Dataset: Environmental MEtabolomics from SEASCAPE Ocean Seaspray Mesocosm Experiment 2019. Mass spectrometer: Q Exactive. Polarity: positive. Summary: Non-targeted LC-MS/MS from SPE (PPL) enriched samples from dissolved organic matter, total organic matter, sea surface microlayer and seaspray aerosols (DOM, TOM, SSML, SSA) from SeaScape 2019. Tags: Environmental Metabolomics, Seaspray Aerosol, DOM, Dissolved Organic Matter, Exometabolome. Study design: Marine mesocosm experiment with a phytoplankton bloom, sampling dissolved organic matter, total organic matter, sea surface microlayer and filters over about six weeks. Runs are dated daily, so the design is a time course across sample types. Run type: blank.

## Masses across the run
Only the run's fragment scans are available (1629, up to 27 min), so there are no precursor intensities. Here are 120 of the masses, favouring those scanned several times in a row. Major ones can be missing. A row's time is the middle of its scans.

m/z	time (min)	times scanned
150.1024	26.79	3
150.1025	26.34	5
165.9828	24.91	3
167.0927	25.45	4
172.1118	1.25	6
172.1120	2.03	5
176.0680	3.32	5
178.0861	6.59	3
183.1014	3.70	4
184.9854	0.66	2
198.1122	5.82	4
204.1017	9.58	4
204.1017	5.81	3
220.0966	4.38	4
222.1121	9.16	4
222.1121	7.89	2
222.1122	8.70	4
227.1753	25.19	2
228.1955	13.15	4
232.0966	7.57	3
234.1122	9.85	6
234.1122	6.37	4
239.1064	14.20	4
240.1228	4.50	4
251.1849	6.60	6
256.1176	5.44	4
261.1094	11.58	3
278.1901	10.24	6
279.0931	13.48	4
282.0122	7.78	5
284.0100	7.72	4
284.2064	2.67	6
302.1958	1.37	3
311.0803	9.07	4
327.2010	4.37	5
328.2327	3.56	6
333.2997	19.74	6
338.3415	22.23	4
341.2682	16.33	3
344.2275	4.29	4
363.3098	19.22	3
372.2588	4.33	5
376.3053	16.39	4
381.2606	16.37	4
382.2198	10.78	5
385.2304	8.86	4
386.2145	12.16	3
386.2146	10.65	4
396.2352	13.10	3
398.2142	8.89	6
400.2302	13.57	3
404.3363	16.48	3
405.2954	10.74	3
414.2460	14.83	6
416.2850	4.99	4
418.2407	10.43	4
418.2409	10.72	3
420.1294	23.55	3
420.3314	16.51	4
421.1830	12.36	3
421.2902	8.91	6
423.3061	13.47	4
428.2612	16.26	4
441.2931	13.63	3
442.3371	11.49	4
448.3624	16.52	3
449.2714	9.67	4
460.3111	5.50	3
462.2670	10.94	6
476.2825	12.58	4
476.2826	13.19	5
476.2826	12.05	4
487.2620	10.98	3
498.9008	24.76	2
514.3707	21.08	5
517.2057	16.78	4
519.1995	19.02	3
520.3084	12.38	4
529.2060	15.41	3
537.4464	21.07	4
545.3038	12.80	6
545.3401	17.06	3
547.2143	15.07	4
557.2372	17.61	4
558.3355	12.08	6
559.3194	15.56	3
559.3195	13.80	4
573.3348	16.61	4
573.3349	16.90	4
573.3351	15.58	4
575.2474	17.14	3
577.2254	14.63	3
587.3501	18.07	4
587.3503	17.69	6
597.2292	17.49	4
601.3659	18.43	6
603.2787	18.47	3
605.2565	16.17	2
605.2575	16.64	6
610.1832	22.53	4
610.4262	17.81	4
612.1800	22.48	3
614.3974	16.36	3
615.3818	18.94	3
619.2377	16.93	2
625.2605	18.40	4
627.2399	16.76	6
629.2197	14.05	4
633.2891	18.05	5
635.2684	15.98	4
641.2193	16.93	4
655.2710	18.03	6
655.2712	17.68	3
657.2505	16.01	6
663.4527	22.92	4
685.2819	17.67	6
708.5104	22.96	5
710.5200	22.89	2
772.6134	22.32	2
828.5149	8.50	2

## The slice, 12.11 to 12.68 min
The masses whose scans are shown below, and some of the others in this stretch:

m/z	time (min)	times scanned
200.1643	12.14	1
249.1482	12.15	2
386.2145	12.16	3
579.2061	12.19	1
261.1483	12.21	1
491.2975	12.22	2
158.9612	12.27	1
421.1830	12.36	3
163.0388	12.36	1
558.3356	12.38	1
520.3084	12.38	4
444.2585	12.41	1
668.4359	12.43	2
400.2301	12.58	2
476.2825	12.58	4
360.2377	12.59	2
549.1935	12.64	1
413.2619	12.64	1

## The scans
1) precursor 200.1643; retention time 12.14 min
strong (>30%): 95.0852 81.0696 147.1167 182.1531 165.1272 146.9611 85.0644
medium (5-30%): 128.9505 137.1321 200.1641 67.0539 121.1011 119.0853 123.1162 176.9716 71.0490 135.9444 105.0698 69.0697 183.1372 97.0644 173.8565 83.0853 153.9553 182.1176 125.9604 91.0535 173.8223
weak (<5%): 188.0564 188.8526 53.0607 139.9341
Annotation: The ion is C11H22NO2+. (p = 0.96).
Annotated peaks:
- 67.0539 C5H7+
- 69.0697 C5H9+
- 71.0490 C4H7O+
- 81.0696 C6H9+
- 83.0853 C6H11+
- 85.0644 C5H9O+
- 91.0535 C7H7+
- 95.0852 C7H11+
- 97.0644 C6H9O+
- 105.0698 C8H9+
- 119.0853 C9H11+
- 121.1011 C9H13+
- 123.1162 C9H15+
- 137.1321 C10H17+
- 147.1167 C11H15+
- 165.1272 C11H17O+
- 182.1531 C11H20NO+
- 183.1372 C11H19O2+
- 200.1641 precursor

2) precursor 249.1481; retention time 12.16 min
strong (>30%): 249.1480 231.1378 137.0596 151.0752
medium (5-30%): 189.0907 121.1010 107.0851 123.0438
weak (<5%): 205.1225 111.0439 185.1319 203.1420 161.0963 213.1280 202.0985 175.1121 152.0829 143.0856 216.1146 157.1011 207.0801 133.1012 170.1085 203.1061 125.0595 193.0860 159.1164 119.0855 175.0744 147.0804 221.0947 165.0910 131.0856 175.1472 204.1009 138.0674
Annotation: The ion is C15H21O3+. (p = 1.00).
Annotated peaks:
- 107.0851 C8H11+
- 111.0439 C6H7O2+
- 121.1010 C9H13+
- 123.0438 C7H7O2+
- 137.0596 C8H9O2+
- 151.0752 C9H11O2+
- 161.0963 C11H13O+
- 175.1121 C12H15O+
- 185.1319 C14H17+
- 189.0907 C12H13O2+
- 203.1420 C14H19O+
- 205.1225 C13H17O2+
- 231.1378 C15H19O2+
- 249.1480 precursor

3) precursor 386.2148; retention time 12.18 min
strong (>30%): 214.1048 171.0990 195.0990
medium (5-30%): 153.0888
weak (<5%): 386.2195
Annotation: Candidate ion formulas, none certain: C17H33NNaO7+ 0.69. Top candidate: [M+Na]+ of C17H33NO7. Under C17H33NNaO7+: assigned product ions: 214.1048 C8H17NNaO4+, 195.0990 C9H16NaO3+, 171.0990 C7H16NaO3+, 153.0888 C7H14NaO2+. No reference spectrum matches.

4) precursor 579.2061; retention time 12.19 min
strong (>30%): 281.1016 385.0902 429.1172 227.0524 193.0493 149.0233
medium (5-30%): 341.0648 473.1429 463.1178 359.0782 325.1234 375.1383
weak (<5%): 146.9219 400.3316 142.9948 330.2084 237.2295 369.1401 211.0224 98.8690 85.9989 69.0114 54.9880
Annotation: Best ion formula, uncertain: C26H36NaO13+. A better scan would help confirm this. (p = 0.64).
Annotated peaks:
- 142.9948 C3H4NaO5+
- 149.0233 C8H5O3+
- 193.0493 C10H9O4+
- 227.0524 C8H12NaO6+
- 281.1016 C14H17O6+
- 359.0782 C9H20NaO13+
- 473.1429 C24H25O10+

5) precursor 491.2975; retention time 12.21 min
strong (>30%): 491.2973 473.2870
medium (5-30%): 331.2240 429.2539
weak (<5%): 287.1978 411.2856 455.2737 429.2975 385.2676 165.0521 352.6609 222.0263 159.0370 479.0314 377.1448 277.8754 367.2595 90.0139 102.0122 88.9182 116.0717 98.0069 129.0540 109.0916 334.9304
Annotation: Best ion formula, uncertain: C26H44NaO7+. (p = 0.89).
Annotated peaks:
- 287.1978 C17H28NaO2+
- 331.2240 C19H32NaO3+
- 411.2856 C25H40NaO3+
- 429.2975 C25H42NaO4+
- 473.2870 C26H42NaO6+
- 491.2973 precursor

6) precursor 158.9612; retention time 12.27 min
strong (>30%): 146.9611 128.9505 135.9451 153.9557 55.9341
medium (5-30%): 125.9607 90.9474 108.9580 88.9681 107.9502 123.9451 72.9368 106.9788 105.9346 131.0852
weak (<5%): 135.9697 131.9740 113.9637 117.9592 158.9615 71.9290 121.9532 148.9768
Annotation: Reads as inorganic or metal-containing ion. (p = 0.80)

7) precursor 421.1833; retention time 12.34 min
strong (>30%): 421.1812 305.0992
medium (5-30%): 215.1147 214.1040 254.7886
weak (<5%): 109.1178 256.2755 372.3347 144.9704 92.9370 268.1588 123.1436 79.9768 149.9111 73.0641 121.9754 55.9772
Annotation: Best ion formula, uncertain: C20H30NaO8+. A better scan would help confirm this. (p = 0.78).
Annotated peaks:
- 73.0641 C4H9O+
- 305.0992 C14H18NaO6+
- 421.1812 precursor

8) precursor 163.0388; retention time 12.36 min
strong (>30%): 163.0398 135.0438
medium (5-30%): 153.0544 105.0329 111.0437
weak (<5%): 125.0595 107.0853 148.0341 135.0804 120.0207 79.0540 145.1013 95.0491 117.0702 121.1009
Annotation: The ion is C9H7O3+. Possibly formed in the source. (p = 0.94).
Annotated peaks:
- 105.0329 C7H5O+
- 135.0438 C8H7O2+
- 163.0398 precursor

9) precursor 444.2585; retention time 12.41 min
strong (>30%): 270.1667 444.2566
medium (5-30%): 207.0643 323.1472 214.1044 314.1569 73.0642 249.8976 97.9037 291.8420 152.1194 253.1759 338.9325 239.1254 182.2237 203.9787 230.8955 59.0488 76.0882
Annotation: The ion is C22H38NO8+. A better scan would help confirm this.

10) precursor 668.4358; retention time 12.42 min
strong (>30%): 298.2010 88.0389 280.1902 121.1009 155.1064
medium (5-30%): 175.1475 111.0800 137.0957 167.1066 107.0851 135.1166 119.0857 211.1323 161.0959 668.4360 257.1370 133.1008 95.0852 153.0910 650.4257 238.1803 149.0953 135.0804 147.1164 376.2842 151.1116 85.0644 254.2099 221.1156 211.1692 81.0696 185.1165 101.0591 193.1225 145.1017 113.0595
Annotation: Best ion formula, uncertain: C36H62NO10+. (p = 0.85).
Annotated peaks:
- 81.0696 C6H9+
- 85.0644 C5H9O+
- 88.0389 C3H6NO2+
- 95.0852 C7H11+
- 101.0591 C5H9O2+
- 107.0851 C8H11+
- 111.0800 C7H11O+
- 113.0595 C6H9O2+
- 119.0857 C9H11+
- 121.1009 C9H13+
- 133.1008 C10H13+
- 135.0804 C9H11O+
- 135.1166 C10H15+
- 137.0957 C9H13O+
- 145.1017 C11H13+
- 147.1164 C11H15+
- 149.0953 C10H13O+
- 151.1116 C10H15O+
- 153.0910 C9H13O2+
- 155.1064 C9H15O2+
- 161.0959 C11H13O+
- 167.1066 C10H15O2+
- 175.1475 C13H19+
- 185.1165 C10H17O3+
- 193.1225 C12H17O2+
- 211.1323 C12H19O3+
- 211.1692 C13H23O2+
- 238.1803 C14H24NO2+
- 257.1370 C13H21O5+
- 280.1902 C16H26NO3+
- 298.2010 C16H28NO4+
- 376.2842 C23H38NO3+
- 650.4257 C36H60NO9+
- 668.4360 precursor

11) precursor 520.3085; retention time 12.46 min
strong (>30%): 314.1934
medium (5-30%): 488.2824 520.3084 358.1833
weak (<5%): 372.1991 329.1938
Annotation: Neutral losses: CH4O to 488.2824. Candidate ion formulas, none certain: C29H46NO5S+ 0.89. Top candidate: [M+H]+ of C29H45NO5S. Under C29H46NO5S+: peaks explained: 488.2824 C28H42NO4S+, 372.1991 C22H30NO2S+, 358.1833 C21H28NO2S+, 314.1934 C20H28NS+. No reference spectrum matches.

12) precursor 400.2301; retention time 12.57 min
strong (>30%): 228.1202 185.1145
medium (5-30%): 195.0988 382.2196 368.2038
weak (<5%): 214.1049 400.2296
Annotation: Likely formula C18H35NO7 ([M+Na]+, ion C18H35NNaO7+). (p = 0.83).
Annotated peaks:
- 185.1145 C8H18NaO3+
- 195.0988 C9H16NaO3+
- 214.1049 C8H17NNaO4+
- 228.1202 C9H19NNaO4+
- 368.2038 C17H31NNaO6+
- 382.2196 C18H33NNaO6+
- 400.2296 precursor

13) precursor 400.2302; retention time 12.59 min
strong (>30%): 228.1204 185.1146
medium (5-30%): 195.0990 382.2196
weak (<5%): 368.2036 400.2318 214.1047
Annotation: Likely formula C18H35NO7 ([M+Na]+, ion C18H35NNaO7+). (p = 0.83).
Annotated peaks:
- 185.1146 C8H18NaO3+
- 195.0990 C9H16NaO3+
- 228.1204 C9H19NNaO4+
- 368.2036 C17H31NNaO6+
- 382.2196 C18H33NNaO6+
- 400.2318 precursor

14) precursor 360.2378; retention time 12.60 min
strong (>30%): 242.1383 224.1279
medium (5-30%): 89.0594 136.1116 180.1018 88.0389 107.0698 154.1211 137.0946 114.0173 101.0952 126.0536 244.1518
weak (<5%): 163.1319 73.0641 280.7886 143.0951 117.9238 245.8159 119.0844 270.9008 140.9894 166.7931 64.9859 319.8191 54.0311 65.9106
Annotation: Likely formula C18H33NO6 ([M+H]+, ion C18H34NO6+). (p = 0.89).
Structure candidates for C18H33NO6 [M+H]+, most likely first:
- 11% CCCCOCCOCCOC(=O)NCC1(CC(=O)O)CCCCC1 (in silico)
- 89% something else
Annotated peaks:
- 88.0389 C3H6NO2+
- 89.0594 C4H9O2+
- 101.0952 C6H13O+
- 107.0698 C4H11O3+
- 136.1116 C9H14N+
- 163.1319 C8H19O3+
- 180.1018 C10H14NO2+
- 242.1383 C12H20NO4+

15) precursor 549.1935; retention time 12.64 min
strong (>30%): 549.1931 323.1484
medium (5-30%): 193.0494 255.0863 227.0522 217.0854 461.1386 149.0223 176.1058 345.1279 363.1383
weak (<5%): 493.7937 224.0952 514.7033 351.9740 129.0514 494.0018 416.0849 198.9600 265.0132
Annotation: Likely formula C25H34O12 ([M+Na]+, ion C25H34NaO12+). (p = 0.90).
Annotated peaks:
- 129.0514 C4H10NaO3+
- 149.0223 C8H5O3+
- 193.0494 C10H9O4+
- 217.0854 C13H13O3+
- 227.0522 C8H12NaO6+
- 255.0863 C12H15O6+
- 323.1484 C17H23O6+
- 549.1931 precursor

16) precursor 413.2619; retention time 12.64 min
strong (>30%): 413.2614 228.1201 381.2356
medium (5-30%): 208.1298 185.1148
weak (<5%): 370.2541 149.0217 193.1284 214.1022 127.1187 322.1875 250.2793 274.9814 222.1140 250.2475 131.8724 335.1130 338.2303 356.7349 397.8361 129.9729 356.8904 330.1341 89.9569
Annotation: Likely formula C19H38N2O6 ([M+Na]+, ion C19H38N2NaO6+). (p = 0.94).
Annotated peaks:
- 185.1148 C8H18NaO3+
- 208.1298 C10H19NNaO2+
- 228.1201 C9H19NNaO4+
- 381.2356 C18H34N2NaO5+
- 413.2614 precursor

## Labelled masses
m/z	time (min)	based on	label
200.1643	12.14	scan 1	C11H22NO2+
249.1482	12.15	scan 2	C15H21O3+
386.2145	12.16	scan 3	unassigned
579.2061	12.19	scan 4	tentatively C26H36NaO13+
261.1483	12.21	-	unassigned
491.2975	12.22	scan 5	tentatively C26H44NaO7+
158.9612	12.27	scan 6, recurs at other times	probably an inorganic or metal-containing ion (perhaps background, or a peak's tail)
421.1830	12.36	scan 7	tentatively C20H30NaO8+
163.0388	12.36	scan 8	probably C9H7O3+
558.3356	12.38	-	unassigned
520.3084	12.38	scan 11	unassigned
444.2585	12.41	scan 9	probably C22H38NO8+
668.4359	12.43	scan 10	tentatively C36H62NO10+
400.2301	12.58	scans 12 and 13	probably C18H35NO7 [M+Na]+
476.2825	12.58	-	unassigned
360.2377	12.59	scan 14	probably C18H33NO6 [M+H]+
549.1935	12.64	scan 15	probably C25H34O12 [M+Na]+
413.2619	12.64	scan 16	probably C19H38N2O6 [M+Na]+